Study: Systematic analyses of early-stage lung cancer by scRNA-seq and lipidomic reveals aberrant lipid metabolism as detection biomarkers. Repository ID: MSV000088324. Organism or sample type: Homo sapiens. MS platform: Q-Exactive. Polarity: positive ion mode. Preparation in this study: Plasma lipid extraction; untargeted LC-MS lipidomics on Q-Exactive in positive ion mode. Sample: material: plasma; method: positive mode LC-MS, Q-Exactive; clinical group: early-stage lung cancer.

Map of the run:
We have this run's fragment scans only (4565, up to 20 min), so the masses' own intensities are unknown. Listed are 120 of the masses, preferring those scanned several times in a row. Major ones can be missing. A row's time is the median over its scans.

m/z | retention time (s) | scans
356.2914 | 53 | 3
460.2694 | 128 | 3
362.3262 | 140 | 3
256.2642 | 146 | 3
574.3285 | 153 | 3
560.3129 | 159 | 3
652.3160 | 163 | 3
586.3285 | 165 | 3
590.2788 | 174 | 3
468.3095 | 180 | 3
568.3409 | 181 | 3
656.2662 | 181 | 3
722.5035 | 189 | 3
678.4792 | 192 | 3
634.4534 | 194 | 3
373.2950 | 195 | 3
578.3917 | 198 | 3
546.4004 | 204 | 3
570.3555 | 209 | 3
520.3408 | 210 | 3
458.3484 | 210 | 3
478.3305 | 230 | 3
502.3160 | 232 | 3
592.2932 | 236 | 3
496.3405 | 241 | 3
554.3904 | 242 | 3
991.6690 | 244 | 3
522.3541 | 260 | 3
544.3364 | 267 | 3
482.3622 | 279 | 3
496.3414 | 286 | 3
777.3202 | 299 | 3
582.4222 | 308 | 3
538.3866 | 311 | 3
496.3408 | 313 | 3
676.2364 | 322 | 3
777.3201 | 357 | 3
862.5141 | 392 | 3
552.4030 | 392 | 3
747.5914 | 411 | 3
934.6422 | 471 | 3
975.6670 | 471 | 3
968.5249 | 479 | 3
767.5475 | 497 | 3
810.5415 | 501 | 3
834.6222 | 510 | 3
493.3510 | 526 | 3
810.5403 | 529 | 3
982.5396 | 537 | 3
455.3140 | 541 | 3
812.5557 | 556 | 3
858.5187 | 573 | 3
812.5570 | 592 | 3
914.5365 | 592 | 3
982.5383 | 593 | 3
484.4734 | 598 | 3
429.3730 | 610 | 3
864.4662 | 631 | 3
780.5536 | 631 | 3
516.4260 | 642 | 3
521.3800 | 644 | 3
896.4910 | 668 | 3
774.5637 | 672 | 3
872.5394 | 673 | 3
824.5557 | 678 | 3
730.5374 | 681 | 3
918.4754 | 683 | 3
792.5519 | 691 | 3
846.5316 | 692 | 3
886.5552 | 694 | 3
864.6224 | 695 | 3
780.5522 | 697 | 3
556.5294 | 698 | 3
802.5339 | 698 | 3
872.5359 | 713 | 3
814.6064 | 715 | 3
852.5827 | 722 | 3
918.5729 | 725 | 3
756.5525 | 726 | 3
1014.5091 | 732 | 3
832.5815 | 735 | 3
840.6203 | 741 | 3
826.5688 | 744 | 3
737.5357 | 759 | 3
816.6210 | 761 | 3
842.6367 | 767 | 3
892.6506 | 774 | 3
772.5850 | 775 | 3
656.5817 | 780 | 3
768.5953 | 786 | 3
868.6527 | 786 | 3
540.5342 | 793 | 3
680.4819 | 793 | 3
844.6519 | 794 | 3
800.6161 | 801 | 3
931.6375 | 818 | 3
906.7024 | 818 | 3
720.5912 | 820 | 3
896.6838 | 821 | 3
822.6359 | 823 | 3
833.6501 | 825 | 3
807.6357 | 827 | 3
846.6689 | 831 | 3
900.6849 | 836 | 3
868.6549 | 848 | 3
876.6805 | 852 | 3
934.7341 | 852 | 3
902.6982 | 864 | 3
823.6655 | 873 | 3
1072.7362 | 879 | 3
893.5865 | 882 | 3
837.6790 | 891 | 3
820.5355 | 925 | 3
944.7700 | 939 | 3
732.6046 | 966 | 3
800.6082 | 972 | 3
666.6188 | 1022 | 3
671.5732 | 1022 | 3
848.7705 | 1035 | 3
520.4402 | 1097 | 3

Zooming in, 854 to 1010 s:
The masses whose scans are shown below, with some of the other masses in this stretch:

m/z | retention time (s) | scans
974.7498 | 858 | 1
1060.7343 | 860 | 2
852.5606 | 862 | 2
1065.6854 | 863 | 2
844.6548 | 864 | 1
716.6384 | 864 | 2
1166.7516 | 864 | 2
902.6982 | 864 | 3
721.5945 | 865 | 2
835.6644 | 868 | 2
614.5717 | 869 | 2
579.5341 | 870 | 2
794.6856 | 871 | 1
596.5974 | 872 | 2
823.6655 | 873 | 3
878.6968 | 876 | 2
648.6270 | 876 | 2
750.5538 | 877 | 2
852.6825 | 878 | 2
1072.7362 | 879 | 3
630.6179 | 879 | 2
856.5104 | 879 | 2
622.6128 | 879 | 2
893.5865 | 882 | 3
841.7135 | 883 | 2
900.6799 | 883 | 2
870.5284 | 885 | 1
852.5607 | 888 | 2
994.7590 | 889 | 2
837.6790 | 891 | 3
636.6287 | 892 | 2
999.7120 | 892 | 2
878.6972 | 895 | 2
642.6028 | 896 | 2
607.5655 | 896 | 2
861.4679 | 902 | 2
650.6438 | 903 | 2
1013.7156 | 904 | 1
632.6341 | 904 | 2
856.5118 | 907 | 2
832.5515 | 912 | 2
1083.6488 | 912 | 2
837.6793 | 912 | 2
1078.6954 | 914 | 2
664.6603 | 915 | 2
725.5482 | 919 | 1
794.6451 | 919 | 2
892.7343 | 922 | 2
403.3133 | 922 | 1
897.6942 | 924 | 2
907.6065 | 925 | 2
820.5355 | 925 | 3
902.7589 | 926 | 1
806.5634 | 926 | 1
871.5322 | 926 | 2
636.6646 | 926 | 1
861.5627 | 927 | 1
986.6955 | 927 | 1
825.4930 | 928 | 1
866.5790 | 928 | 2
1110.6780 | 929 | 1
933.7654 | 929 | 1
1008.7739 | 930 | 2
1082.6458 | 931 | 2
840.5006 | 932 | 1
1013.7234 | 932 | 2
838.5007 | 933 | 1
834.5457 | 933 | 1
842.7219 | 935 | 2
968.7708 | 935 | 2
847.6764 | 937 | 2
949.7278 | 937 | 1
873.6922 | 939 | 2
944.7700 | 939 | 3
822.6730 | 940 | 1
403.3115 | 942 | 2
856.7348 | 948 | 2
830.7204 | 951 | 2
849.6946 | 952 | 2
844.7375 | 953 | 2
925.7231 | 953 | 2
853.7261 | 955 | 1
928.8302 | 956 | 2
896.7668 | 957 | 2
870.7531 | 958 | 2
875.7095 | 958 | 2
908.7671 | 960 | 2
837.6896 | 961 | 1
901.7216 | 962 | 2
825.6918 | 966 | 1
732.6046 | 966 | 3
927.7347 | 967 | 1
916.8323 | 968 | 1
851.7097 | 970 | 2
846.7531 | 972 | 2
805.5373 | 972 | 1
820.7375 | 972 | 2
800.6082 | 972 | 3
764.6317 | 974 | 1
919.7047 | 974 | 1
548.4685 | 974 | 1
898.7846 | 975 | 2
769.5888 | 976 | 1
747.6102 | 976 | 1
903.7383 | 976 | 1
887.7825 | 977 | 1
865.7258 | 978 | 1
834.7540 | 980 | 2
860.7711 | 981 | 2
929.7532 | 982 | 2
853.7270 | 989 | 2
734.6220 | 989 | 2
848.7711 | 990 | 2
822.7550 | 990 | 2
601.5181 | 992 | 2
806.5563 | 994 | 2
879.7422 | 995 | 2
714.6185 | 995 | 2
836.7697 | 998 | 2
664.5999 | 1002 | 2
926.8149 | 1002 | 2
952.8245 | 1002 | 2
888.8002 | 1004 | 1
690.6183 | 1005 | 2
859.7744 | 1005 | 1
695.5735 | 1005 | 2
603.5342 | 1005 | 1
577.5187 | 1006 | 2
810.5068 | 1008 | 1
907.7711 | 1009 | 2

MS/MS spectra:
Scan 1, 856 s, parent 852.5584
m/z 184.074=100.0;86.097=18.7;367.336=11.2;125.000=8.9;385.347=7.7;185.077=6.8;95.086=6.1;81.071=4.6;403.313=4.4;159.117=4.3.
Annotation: phosphatidylcholine; PC 42:11; C50H78NO8P; [M+H]+. Sum composition; the individual chains are not resolved.
Peak assignments:
81.071: C6H9+
86.097: C5H12N+
95.086: C7H11+
125.000: C2H6O4P+
159.117: C12H15+
367.336: C27H43+
385.347: C27H45O+

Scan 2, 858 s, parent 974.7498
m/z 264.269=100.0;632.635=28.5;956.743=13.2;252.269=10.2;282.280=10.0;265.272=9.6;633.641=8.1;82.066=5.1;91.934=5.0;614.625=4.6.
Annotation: Ion C54H104NO13+, likely [M+H]+ of C54H103NO13; structure open. Confidence 0.99.
Peak assignments:
82.066: C5H8N+
252.269: C17H34N+
264.269: C18H34N+
282.280: C18H36NO+
614.625: C42H80NO+
632.635: C42H82NO2+
956.743: C54H102NO12+ (H2O lost)

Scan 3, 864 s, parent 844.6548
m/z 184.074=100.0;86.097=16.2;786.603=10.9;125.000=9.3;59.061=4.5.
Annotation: Composition C49H92NNaO6P+; not identified further. This ion alone may not settle the call. Confidence 0.92.
Peak assignments:
86.097: C5H12N+

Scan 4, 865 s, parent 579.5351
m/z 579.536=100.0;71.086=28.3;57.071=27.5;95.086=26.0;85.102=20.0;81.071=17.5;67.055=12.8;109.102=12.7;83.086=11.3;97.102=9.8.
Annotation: Composition C37H71O4+; not identified further. Confidence 1.00. Likely class: Glycerolipids.
Peak assignments:
57.071: C4H9+
67.055: C5H7+
71.086: C5H11+
81.071: C6H9+
83.086: C6H11+
85.102: C6H13+
95.086: C7H11+
97.102: C7H13+
109.102: C8H13+
579.536: C37H71O4+ (precursor)

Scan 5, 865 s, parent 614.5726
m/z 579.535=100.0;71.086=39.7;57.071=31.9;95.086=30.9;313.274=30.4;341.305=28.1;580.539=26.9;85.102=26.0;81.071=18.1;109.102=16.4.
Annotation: The fragments point to diacylglycerol: DG 16:0_18:0, C37H72O5, [M+NH4]+.
Peak assignments:
57.071: C4H9+
71.086: C5H11+
81.071: C6H9+
85.102: C6H13+
95.086: C7H11+
109.102: C8H13+
313.274: C19H37O3+
341.305: C21H41O3+
579.535: C37H71O4+ (H2O + NH3 lost)

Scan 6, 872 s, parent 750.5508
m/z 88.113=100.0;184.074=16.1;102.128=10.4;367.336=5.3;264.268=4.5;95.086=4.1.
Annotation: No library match. Formula: undetermined. Small ions: 102.128 C6H16N+, 88.113 C5H14N+.

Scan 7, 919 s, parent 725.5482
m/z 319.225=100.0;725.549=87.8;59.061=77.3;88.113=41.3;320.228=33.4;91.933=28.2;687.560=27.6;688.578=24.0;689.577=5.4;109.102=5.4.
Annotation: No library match. Formula: undetermined. Small ions: 109.102 C8H13+, 88.113 C5H14N+, 59.061 C2H7N2+.

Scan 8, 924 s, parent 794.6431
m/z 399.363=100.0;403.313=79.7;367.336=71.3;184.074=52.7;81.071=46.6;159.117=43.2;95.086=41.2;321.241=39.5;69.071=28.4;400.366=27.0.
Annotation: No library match. Formula: undetermined. Small ions: 95.086 C7H11+, 81.071 C6H9+, 69.071 C5H9+.

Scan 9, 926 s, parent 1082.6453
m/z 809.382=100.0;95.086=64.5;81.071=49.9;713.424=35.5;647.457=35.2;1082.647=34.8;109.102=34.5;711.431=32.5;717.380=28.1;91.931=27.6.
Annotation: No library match. Formula: undetermined. Small ions: 109.102 C8H13+, 95.086 C7H11+, 81.071 C6H9+.

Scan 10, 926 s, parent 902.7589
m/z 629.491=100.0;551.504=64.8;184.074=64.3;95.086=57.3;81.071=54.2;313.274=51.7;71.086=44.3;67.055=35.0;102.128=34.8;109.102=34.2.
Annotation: Lipid: PC 44:0 (C52H104NO8P, [M+H]+). Sum composition; the individual chains are not resolved.
Peak assignments:
67.055: C5H7+
71.086: C5H11+
81.071: C6H9+
95.086: C7H11+
102.128: C6H16N+
109.102: C8H13+
313.274: C19H37O3+
551.504: C35H67O4+
629.491: C36H70O6P+

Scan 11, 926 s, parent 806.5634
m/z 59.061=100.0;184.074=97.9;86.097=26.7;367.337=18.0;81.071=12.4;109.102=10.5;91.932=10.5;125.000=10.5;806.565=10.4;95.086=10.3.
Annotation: Best ion formula, uncertain: C46H81NO8P+. This scan alone may not settle the call. Confidence 0.78.
Peak assignments:
81.071: C6H9+
86.097: C5H12N+
95.086: C7H11+
109.102: C8H13+
125.000: C2H6O4P+
367.337: C27H43+
806.565: C46H81NO8P+ (precursor)

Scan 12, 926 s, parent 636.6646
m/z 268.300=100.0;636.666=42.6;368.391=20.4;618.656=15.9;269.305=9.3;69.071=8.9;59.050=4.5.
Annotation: Tentatively N-[(2S,3R)-3-hydroxyoctadecan-2-yl]tetracosanamide, CCCCCCCCCCCCCCCCCCCCCCCC(=O)NC(C)C(O)CCCCCCCCCCCCCCC or a related isomer (C42H85NO2, [M+H]+). Confidence 0.57.
Peak assignments:
59.050: C3H7O+
69.071: C5H9+
268.300: C18H38N+
368.391: C24H50NO+
618.656: C42H84NO+ (H2O lost)
636.666: C42H86NO2+ (precursor)

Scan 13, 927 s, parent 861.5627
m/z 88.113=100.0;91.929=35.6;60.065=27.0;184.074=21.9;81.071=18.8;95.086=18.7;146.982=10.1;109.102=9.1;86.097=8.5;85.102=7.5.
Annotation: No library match. Formula: undetermined. Small ions: 109.102 C8H13+, 95.086 C7H11+, 88.113 C5H14N+, 86.097 C5H12N+, 85.102 C6H13+, 81.071 C6H9+.

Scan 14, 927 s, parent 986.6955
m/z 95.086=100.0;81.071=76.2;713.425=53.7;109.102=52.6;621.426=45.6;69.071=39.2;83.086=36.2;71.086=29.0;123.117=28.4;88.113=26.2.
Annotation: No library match. Formula: undetermined. Small ions: 123.117 C9H15+, 109.102 C8H13+, 95.086 C7H11+, 88.113 C5H14N+, 83.086 C6H11+, 81.071 C6H9+, 71.086 C5H11+, 69.071 C5H9+.

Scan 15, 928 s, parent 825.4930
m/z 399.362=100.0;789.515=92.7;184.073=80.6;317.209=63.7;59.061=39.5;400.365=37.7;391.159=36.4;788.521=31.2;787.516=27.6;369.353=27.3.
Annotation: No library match. Formula: undetermined. Small ions: 59.061 C2H7N2+.

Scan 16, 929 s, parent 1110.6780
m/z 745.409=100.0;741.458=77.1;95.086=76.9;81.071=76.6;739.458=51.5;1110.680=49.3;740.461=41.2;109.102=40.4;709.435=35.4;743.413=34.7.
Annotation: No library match. Formula: undetermined. Small ions: 109.102 C8H13+, 95.086 C7H11+, 81.071 C6H9+.

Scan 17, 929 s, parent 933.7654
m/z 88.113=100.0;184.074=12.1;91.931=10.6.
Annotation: Best ion formula, uncertain: C59H101N2O6+. This ion alone may not settle the call. Confidence 0.79.
Peak assignments:
88.113: C5H14N+

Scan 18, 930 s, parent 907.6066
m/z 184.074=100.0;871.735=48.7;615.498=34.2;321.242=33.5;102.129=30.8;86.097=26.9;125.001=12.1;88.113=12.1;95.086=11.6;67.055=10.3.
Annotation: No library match. Formula: undetermined. Small ions: 102.129 C6H16N+, 95.086 C7H11+, 88.113 C5H14N+, 86.097 C5H12N+, 67.055 C5H7+.

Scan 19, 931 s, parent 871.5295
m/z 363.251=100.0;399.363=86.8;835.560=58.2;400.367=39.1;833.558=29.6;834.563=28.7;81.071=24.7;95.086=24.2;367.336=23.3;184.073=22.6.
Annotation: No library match. Formula: undetermined. Losses from the precursor: HCl to 835.560. Small ions: 95.086 C7H11+, 81.071 C6H9+.

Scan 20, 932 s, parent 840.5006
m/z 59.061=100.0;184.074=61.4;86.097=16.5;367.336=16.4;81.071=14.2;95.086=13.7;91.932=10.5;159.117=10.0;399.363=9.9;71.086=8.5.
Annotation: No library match. Formula: undetermined. Small ions: 95.086 C7H11+, 86.097 C5H12N+, 81.071 C6H9+, 71.086 C5H11+, 59.061 C2H7N2+.

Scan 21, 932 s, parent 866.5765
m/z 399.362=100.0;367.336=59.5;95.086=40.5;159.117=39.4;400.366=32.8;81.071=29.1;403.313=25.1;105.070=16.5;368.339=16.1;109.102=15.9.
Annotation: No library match. Formula: undetermined. Small ions: 109.102 C8H13+, 105.070 C8H9+, 95.086 C7H11+, 81.071 C6H9+.

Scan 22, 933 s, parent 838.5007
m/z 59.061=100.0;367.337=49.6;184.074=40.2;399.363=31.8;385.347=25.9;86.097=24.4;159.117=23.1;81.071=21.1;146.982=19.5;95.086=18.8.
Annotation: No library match. Formula: undetermined. Small ions: 95.086 C7H11+, 86.097 C5H12N+, 81.071 C6H9+, 59.061 C2H7N2+.

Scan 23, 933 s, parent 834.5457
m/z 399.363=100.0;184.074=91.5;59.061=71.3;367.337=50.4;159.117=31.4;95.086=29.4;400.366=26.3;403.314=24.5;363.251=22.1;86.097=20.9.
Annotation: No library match. Formula: undetermined. Small ions: 95.086 C7H11+, 86.097 C5H12N+, 59.061 C2H7N2+.

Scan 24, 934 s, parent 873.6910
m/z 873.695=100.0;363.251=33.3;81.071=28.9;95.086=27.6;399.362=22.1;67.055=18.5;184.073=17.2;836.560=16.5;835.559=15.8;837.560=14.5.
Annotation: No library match. Formula: undetermined. Small ions: 95.086 C7H11+, 81.071 C6H9+, 67.055 C5H7+.

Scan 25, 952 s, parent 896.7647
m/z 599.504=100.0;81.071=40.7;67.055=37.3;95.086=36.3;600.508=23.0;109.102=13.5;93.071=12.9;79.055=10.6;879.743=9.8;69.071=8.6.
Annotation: Ion C57H102NO6+, likely [M+NH4]+ of C57H98O6; structure open. Confidence 0.97. Likely class: Glycerolipids.
Peak assignments:
67.055: C5H7+
69.071: C5H9+
79.055: C6H7+
81.071: C6H9+
93.071: C7H9+
95.086: C7H11+
109.102: C8H13+
599.504: C39H67O4+
879.743: C57H99O6+ (NH3 lost)

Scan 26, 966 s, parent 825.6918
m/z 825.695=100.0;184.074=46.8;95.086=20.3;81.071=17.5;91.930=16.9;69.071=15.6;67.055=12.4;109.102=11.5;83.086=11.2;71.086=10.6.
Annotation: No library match. Formula: undetermined. Small ions: 109.102 C8H13+, 95.086 C7H11+, 83.086 C6H11+, 81.071 C6H9+, 71.086 C5H11+, 69.071 C5H9+, 67.055 C5H7+.

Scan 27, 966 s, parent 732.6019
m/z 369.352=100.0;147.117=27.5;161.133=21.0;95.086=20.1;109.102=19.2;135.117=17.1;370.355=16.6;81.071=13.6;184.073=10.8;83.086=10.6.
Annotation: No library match. Formula candidates: C41H82NO9+ 0.41. Small ions: 109.102 C8H13+, 95.086 C7H11+, 83.086 C6H11+, 81.071 C6H9+.

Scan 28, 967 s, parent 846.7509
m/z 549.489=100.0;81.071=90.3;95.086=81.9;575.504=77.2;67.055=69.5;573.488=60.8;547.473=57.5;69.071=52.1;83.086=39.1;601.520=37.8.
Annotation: Lipid: TG 50:3 (C53H96O6, [M+NH4]+).
Peak assignments:
67.055: C5H7+
69.071: C5H9+
81.071: C6H9+
83.086: C6H11+
95.086: C7H11+
547.473: C35H63O4+
549.489: C35H65O4+
573.488: C37H65O4+
575.504: C37H67O4+
601.520: C39H69O4+

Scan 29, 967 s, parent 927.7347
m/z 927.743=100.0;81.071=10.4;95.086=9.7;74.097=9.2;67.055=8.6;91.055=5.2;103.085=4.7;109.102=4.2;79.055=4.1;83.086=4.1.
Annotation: Best ion formula, uncertain: C59H100NaO6+.
Peak assignments:
67.055: C5H7+
79.055: C6H7+
81.071: C6H9+
83.086: C6H11+
91.055: C7H7+
95.086: C7H11+
109.102: C8H13+
927.743: C59H100NaO6+ (precursor)

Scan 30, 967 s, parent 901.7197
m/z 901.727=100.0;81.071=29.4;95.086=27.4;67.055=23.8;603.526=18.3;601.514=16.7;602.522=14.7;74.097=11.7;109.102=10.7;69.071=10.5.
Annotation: Best ion formula, uncertain: C57H98NaO6+.
Peak assignments:
67.055: C5H7+
69.071: C5H9+
81.071: C6H9+
95.086: C7H11+
109.102: C8H13+
901.727: C57H98NaO6+ (precursor)

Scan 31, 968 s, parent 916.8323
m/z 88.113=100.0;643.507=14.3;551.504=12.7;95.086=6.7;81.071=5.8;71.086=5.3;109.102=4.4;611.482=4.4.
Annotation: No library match. Formula: undetermined. Small ions: 95.086 C7H11+, 88.113 C5H14N+, 81.071 C6H9+, 71.086 C5H11+.

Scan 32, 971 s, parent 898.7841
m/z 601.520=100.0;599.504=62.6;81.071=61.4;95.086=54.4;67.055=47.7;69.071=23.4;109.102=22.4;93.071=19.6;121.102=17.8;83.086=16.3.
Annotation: Lipid: TG 54:5 (C57H100O6, [M+NH4]+). Sum composition; the individual chains are not resolved.
Peak assignments:
67.055: C5H7+
69.071: C5H9+
81.071: C6H9+
83.086: C6H11+
93.071: C7H9+
95.086: C7H11+
109.102: C8H13+
121.102: C9H13+
599.504: C39H67O4+
601.520: C39H69O4+

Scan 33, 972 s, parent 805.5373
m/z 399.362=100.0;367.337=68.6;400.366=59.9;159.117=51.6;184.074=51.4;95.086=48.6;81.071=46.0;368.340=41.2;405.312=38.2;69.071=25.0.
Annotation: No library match. Formula: undetermined. Small ions: 95.086 C7H11+, 81.071 C6H9+, 69.071 C5H9+.

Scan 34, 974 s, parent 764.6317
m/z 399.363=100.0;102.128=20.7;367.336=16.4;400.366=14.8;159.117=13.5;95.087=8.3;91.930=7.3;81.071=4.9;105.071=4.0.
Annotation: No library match. Formula: undetermined. Small ions: 102.128 C6H16N+, 95.087 C7H11+.

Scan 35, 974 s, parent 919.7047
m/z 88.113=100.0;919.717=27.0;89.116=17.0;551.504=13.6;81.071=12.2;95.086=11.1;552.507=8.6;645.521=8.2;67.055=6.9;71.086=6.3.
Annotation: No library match. Formula: undetermined. Small ions: 95.086 C7H11+, 88.113 C5H14N+, 81.071 C6H9+, 71.086 C5H11+, 67.055 C5H7+.

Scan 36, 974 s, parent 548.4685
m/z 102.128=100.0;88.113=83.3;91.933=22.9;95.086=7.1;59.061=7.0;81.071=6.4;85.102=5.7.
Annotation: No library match. Formula candidates: C34H62NO4+ 0.77. If C34H62NO4+: peaks explained: 95.086 C7H11+, 85.102 C6H13+, 81.071 C6H9+.

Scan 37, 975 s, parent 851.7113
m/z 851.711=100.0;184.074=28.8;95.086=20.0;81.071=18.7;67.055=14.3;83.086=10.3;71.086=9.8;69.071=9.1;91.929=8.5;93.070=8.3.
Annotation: Appears at about the same time as scan 28, and together they fit one molecule, C53H96O6, as [M+NH4]+ there and [M+Na]+ here. From this scan alone: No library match. Formula: undetermined. Small ions: 95.086 C7H11+, 93.070 C7H9+, 83.086 C6H11+, 81.071 C6H9+, 71.086 C5H11+, 69.071 C5H9+, 67.055 C5H7+.

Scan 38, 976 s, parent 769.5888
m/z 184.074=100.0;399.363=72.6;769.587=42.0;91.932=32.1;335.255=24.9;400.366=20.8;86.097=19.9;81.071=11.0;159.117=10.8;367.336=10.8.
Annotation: Best ion formula, uncertain: C43H82N2O7P+.
Peak assignments:
81.071: C6H9+
86.097: C5H12N+
159.117: C12H15+
769.587: C43H82N2O7P+ (precursor)

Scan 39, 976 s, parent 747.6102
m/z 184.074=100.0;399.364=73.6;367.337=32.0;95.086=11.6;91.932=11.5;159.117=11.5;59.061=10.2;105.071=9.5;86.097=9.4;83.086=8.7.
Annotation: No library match. Formula: undetermined. Small ions: 105.071 C8H9+, 95.086 C7H11+, 86.097 C5H12N+, 83.086 C6H11+, 59.061 C2H7N2+.

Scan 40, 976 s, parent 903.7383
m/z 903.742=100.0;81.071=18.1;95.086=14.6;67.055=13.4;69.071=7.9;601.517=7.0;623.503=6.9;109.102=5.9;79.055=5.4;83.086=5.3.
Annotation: Appears at about the same time as scan 32, and together they fit one molecule, C57H100O6, as [M+NH4]+ there and [M+Na]+ here. The ion is then C57H100NaO6+.
Peak assignments:
67.055: C5H7+
69.071: C5H9+
79.055: C6H7+
81.071: C6H9+
83.086: C6H11+
95.086: C7H11+
109.102: C8H13+
601.517: C37H70NaO4+
903.742: C57H100NaO6+ (precursor)

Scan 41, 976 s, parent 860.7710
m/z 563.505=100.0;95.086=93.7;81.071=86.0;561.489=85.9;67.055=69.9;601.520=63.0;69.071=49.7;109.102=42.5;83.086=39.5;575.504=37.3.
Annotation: Lipid: TG 51:3 (C54H98O6, [M+NH4]+). Only the total of carbons and double bonds is known.
Peak assignments:
67.055: C5H7+
69.071: C5H9+
81.071: C6H9+
83.086: C6H11+
95.086: C7H11+
109.102: C8H13+
561.489: C36H65O4+
563.505: C36H67O4+
575.504: C37H67O4+
601.520: C39H69O4+

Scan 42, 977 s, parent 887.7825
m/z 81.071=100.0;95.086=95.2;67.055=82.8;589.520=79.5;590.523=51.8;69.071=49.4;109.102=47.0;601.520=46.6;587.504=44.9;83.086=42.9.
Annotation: Best ion formula, uncertain: C55H103N2O6+. This ion alone may not settle the call. Confidence 0.86.
Peak assignments:
67.055: C5H7+
69.071: C5H9+
81.071: C6H9+
83.086: C6H11+
95.086: C7H11+
109.102: C8H13+

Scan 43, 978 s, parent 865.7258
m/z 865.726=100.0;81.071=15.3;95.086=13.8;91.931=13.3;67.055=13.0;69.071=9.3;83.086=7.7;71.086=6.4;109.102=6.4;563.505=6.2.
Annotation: Comes out with scan 41, and the two masses fit one molecule, C54H98O6, as [M+NH4]+ there and [M+Na]+ here. That would make the ion C54H98NaO6+.
Peak assignments:
67.055: C5H7+
69.071: C5H9+
71.086: C5H11+
81.071: C6H9+
83.086: C6H11+
95.086: C7H11+
109.102: C8H13+
865.726: C54H98NaO6+ (precursor)

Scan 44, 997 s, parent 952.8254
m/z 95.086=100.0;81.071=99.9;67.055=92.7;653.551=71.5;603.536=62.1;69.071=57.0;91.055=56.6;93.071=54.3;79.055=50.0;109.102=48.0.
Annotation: Best ion formula, uncertain: C61H110NO6+.
Peak assignments:
67.055: C5H7+
69.071: C5H9+
79.055: C6H7+
81.071: C6H9+
91.055: C7H7+
93.071: C7H9+
95.086: C7H11+
109.102: C8H13+
603.536: C39H71O4+
653.551: C43H73O4+

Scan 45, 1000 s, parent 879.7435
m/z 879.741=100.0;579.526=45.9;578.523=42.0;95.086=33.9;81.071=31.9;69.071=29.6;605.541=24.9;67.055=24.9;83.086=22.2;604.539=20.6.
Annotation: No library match. Formula: undetermined. Small ions: 95.086 C7H11+, 83.086 C6H11+, 81.071 C6H9+, 69.071 C5H9+, 67.055 C5H7+.

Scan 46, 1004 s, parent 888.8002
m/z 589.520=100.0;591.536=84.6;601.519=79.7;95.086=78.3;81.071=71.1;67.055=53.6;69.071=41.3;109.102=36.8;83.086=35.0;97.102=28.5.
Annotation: Lipid: TG 53:3 (C56H102O6, [M+NH4]+).
Peak assignments:
67.055: C5H7+
69.071: C5H9+
81.071: C6H9+
83.086: C6H11+
95.086: C7H11+
97.102: C7H13+
109.102: C8H13+
589.520: C38H69O4+
591.536: C38H71O4+
601.519: C39H69O4+

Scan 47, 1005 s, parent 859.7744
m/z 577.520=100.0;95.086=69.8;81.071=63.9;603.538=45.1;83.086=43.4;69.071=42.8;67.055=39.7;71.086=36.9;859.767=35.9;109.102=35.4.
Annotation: Ion C55H103O6+, likely [M+H]+ of C55H102O6; structure open. Confidence 0.99. Likely class: Glycerolipids.
Peak assignments:
67.055: C5H7+
69.071: C5H9+
71.086: C5H11+
81.071: C6H9+
83.086: C6H11+
95.086: C7H11+
109.102: C8H13+
577.520: C37H69O4+
603.538: C39H71O4+

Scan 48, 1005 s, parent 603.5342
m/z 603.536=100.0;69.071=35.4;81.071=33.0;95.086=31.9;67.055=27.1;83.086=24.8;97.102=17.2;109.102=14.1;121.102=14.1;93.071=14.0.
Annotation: Ion C39H71O4+, likely [M+H-H2O]+ of C39H72O5; structure open. Confidence 0.95. Likely class: Glycerolipids.
Peak assignments:
67.055: C5H7+
69.071: C5H9+
81.071: C6H9+
83.086: C6H11+
93.071: C7H9+
95.086: C7H11+
97.102: C7H13+
109.102: C8H13+
121.102: C9H13+
603.536: C39H71O4+ (precursor)

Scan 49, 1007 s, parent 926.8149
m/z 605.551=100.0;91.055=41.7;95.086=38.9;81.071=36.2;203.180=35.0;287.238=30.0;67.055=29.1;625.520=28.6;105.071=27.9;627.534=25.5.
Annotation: Composition C59H108NO6+; not identified further. Confidence 1.00. Likely class: Glycerolipids.
Peak assignments:
67.055: C5H7+
81.071: C6H9+
91.055: C7H7+
95.086: C7H11+
105.071: C8H9+
203.180: C15H23+
287.238: C20H31O+
605.551: C39H73O4+
625.520: C41H69O4+
627.534: C41H71O4+

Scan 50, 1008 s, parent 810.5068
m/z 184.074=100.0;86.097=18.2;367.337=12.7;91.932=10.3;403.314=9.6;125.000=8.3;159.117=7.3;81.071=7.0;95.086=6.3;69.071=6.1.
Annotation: The ion is best explained as C47H73NO8P+.
Peak assignments:
69.071: C5H9+
81.071: C6H9+
86.097: C5H12N+
95.086: C7H11+
125.000: C2H6O4P+
159.117: C12H15+
367.337: C27H43+

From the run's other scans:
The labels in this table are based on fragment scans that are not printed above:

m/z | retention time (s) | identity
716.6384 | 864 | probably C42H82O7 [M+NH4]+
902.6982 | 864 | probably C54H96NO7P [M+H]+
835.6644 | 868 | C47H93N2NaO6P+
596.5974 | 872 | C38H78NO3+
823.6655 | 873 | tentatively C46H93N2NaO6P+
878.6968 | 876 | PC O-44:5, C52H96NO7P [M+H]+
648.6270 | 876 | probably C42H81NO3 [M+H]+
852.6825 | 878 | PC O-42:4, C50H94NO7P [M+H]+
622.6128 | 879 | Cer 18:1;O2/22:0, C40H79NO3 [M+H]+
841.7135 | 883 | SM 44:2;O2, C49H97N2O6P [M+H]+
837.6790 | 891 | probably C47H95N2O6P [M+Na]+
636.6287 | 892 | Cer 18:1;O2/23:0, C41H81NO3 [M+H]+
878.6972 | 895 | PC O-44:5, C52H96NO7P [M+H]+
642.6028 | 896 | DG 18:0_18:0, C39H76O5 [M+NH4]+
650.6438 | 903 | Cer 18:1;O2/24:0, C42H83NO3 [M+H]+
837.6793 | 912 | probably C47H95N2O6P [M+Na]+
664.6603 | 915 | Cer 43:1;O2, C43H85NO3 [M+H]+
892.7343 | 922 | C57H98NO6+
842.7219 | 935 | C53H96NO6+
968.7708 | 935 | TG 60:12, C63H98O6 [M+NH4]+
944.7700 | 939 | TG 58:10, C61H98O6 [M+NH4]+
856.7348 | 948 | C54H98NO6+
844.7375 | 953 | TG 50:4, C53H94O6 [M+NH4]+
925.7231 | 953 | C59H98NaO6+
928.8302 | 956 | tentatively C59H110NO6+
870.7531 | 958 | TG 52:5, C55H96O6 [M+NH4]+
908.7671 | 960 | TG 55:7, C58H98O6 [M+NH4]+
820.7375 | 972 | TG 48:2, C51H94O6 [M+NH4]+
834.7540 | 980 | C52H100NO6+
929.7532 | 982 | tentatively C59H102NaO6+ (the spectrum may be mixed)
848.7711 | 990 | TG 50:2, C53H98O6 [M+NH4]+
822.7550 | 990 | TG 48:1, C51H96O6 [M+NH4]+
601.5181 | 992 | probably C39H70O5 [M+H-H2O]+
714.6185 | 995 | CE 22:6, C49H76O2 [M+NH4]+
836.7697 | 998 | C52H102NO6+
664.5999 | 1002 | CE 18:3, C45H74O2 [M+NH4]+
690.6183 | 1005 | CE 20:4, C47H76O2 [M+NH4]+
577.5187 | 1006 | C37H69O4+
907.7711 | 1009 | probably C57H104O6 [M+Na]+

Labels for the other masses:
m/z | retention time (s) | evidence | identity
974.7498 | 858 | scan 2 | probably C54H103NO13 [M+H]+
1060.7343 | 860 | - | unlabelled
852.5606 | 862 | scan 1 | PC 42:11, C50H78NO8P [M+H]+
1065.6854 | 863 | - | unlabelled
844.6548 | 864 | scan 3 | probably C49H92NNaO6P+
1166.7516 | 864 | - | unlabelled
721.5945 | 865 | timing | probably [M+Na]+ of the molecule that gives 716.6384 (C42H82O7)
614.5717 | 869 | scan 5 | DG 16:0_18:0, C37H72O5 [M+NH4]+
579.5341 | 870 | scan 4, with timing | probably [M+H-H2O]+ of the molecule that gives 614.5717 (DG 16:0_18:0)
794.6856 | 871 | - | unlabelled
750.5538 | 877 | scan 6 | unlabelled
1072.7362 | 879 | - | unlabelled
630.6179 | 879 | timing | probably [M+H-H2O]+ of the molecule that gives 648.6270 (C42H81NO3)
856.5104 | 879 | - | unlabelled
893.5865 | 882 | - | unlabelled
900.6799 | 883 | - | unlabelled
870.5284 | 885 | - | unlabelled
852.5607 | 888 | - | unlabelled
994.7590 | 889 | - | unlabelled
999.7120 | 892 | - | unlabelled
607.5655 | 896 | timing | probably [M+H-H2O]+ of the molecule that gives 642.6028 (DG 18:0_18:0)
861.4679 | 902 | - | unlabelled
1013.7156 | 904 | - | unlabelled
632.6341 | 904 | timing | probably [M+H-H2O]+ of the molecule that gives 650.6438 (Cer 18:1;O2/24:0)
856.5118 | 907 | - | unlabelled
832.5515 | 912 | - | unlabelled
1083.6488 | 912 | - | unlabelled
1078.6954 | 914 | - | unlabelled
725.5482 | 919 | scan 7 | unlabelled
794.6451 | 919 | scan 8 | unlabelled
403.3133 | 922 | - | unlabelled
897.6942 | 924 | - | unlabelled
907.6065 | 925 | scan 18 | unlabelled
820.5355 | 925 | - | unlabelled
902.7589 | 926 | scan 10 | PC 44:0, C52H104NO8P [M+H]+
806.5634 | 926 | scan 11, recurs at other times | tentatively C46H81NO8P+ (perhaps background, or a peak's tail)
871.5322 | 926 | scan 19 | unlabelled
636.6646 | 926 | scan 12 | tentatively N-[(2S,3R)-3-hydroxyoctadecan-2-yl]tetracosanamide or an isomer, C42H85NO2 [M+H]+
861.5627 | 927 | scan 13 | unlabelled
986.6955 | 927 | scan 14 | unlabelled
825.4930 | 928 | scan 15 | unlabelled
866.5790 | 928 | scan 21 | unlabelled
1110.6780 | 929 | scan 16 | unlabelled
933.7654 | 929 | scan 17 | tentatively C59H101N2O6+
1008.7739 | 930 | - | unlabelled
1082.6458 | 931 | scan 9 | unlabelled
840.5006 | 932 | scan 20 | unlabelled
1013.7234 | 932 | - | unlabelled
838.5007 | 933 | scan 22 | unlabelled
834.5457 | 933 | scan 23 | unlabelled
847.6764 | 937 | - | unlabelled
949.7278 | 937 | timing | probably [M+Na]+ of the molecule that gives 944.7700 (TG 58:10)
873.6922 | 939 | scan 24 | unlabelled
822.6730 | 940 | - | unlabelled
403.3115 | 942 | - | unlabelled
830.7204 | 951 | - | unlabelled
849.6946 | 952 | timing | probably [M+Na]+ of the molecule that gives 844.7375 (TG 50:4)
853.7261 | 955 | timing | probably [M+H]+ of the molecule that gives 870.7531 (TG 52:5)
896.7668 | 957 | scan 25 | probably C57H98O6 [M+NH4]+
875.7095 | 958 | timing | probably [M+Na]+ of the molecule that gives 870.7531 (TG 52:5)
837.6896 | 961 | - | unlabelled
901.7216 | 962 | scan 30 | tentatively C57H98NaO6+
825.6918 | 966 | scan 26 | unlabelled
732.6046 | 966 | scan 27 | unlabelled
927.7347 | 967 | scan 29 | tentatively C59H100NaO6+
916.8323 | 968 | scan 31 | unlabelled
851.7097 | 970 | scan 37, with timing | probably [M+Na]+ of the molecule that gives 846.7531 (TG 50:3)
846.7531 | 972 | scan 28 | TG 50:3, C53H96O6 [M+NH4]+
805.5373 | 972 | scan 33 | unlabelled
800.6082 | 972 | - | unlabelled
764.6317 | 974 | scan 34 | unlabelled
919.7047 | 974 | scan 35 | unlabelled
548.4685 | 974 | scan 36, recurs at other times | unlabelled (perhaps background, or a peak's tail)
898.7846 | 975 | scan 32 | TG 54:5, C57H100O6 [M+NH4]+
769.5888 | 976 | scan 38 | tentatively C43H82N2O7P+
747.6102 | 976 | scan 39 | unlabelled
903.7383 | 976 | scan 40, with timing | probably [M+Na]+ of the molecule that gives 898.7846 (TG 54:5)
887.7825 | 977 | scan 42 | tentatively C55H103N2O6+
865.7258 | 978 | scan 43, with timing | probably [M+Na]+ of the molecule that gives 860.7711 (TG 51:3)
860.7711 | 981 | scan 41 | TG 51:3, C54H98O6 [M+NH4]+
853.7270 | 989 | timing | probably [M+Na]+ of the molecule that gives 848.7711 (TG 50:2)
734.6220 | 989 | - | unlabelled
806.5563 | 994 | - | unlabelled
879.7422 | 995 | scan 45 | unlabelled
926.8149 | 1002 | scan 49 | C59H108NO6+
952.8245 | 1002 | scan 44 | tentatively C61H110NO6+
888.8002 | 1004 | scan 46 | TG 53:3, C56H102O6 [M+NH4]+
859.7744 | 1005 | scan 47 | probably C55H102O6 [M+H]+
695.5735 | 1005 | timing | probably [M+Na]+ of the molecule that gives 690.6183 (CE 20:4)
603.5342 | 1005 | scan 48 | probably C39H72O5 [M+H-H2O]+
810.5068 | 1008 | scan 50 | C47H73NO8P+

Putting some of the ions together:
- At 864 s, 2 masses probably come from one molecule, C42H82O7: 716.6384 [M+NH4]+ and 721.5945 [M+Na]+.
- At 869 s, 2 masses probably come from one molecule, DG 16:0_18:0 (C37H72O5): 614.5717 [M+NH4]+ and 579.5341 [M+H-H2O]+.
- At 876 s, 2 masses probably come from one molecule, C42H81NO3: 648.6270 [M+H]+ and 630.6179 [M+H-H2O]+.
- At 896 s, 2 masses probably come from one molecule, DG 18:0_18:0 (C39H76O5): 642.6028 [M+NH4]+ and 607.5655 [M+H-H2O]+.
- At 903 s, 2 masses probably come from one molecule, Cer 18:1;O2/24:0 (C42H83NO3): 650.6438 [M+H]+ and 632.6341 [M+H-H2O]+.
- At 939 s, 2 masses probably come from one molecule, TG 58:10 (C61H98O6): 944.7700 [M+NH4]+ and 949.7278 [M+Na]+.
- At 953 s, 2 masses probably come from one molecule, TG 50:4 (C53H94O6): 844.7375 [M+NH4]+ and 849.6946 [M+Na]+.
- At 958 s, 3 masses probably come from one molecule, TG 52:5 (C55H96O6): 870.7531 [M+NH4]+, 853.7261 [M+H]+ and 875.7095 [M+Na]+.
- At 972 s, 2 masses probably come from one molecule, TG 50:3 (C53H96O6): 846.7531 [M+NH4]+ and 851.7097 [M+Na]+.
- At 975 s, 2 masses probably come from one molecule, TG 54:5 (C57H100O6): 898.7846 [M+NH4]+ and 903.7383 [M+Na]+.
- At 981 s, 2 masses probably come from one molecule, TG 51:3 (C54H98O6): 860.7711 [M+NH4]+ and 865.7258 [M+Na]+.
- At 990 s, 2 masses probably come from one molecule, TG 50:2 (C53H98O6): 848.7711 [M+NH4]+ and 853.7270 [M+Na]+.
- At 1005 s, 2 masses probably come from one molecule, CE 20:4 (C47H76O2): 690.6183 [M+NH4]+ and 695.5735 [M+Na]+.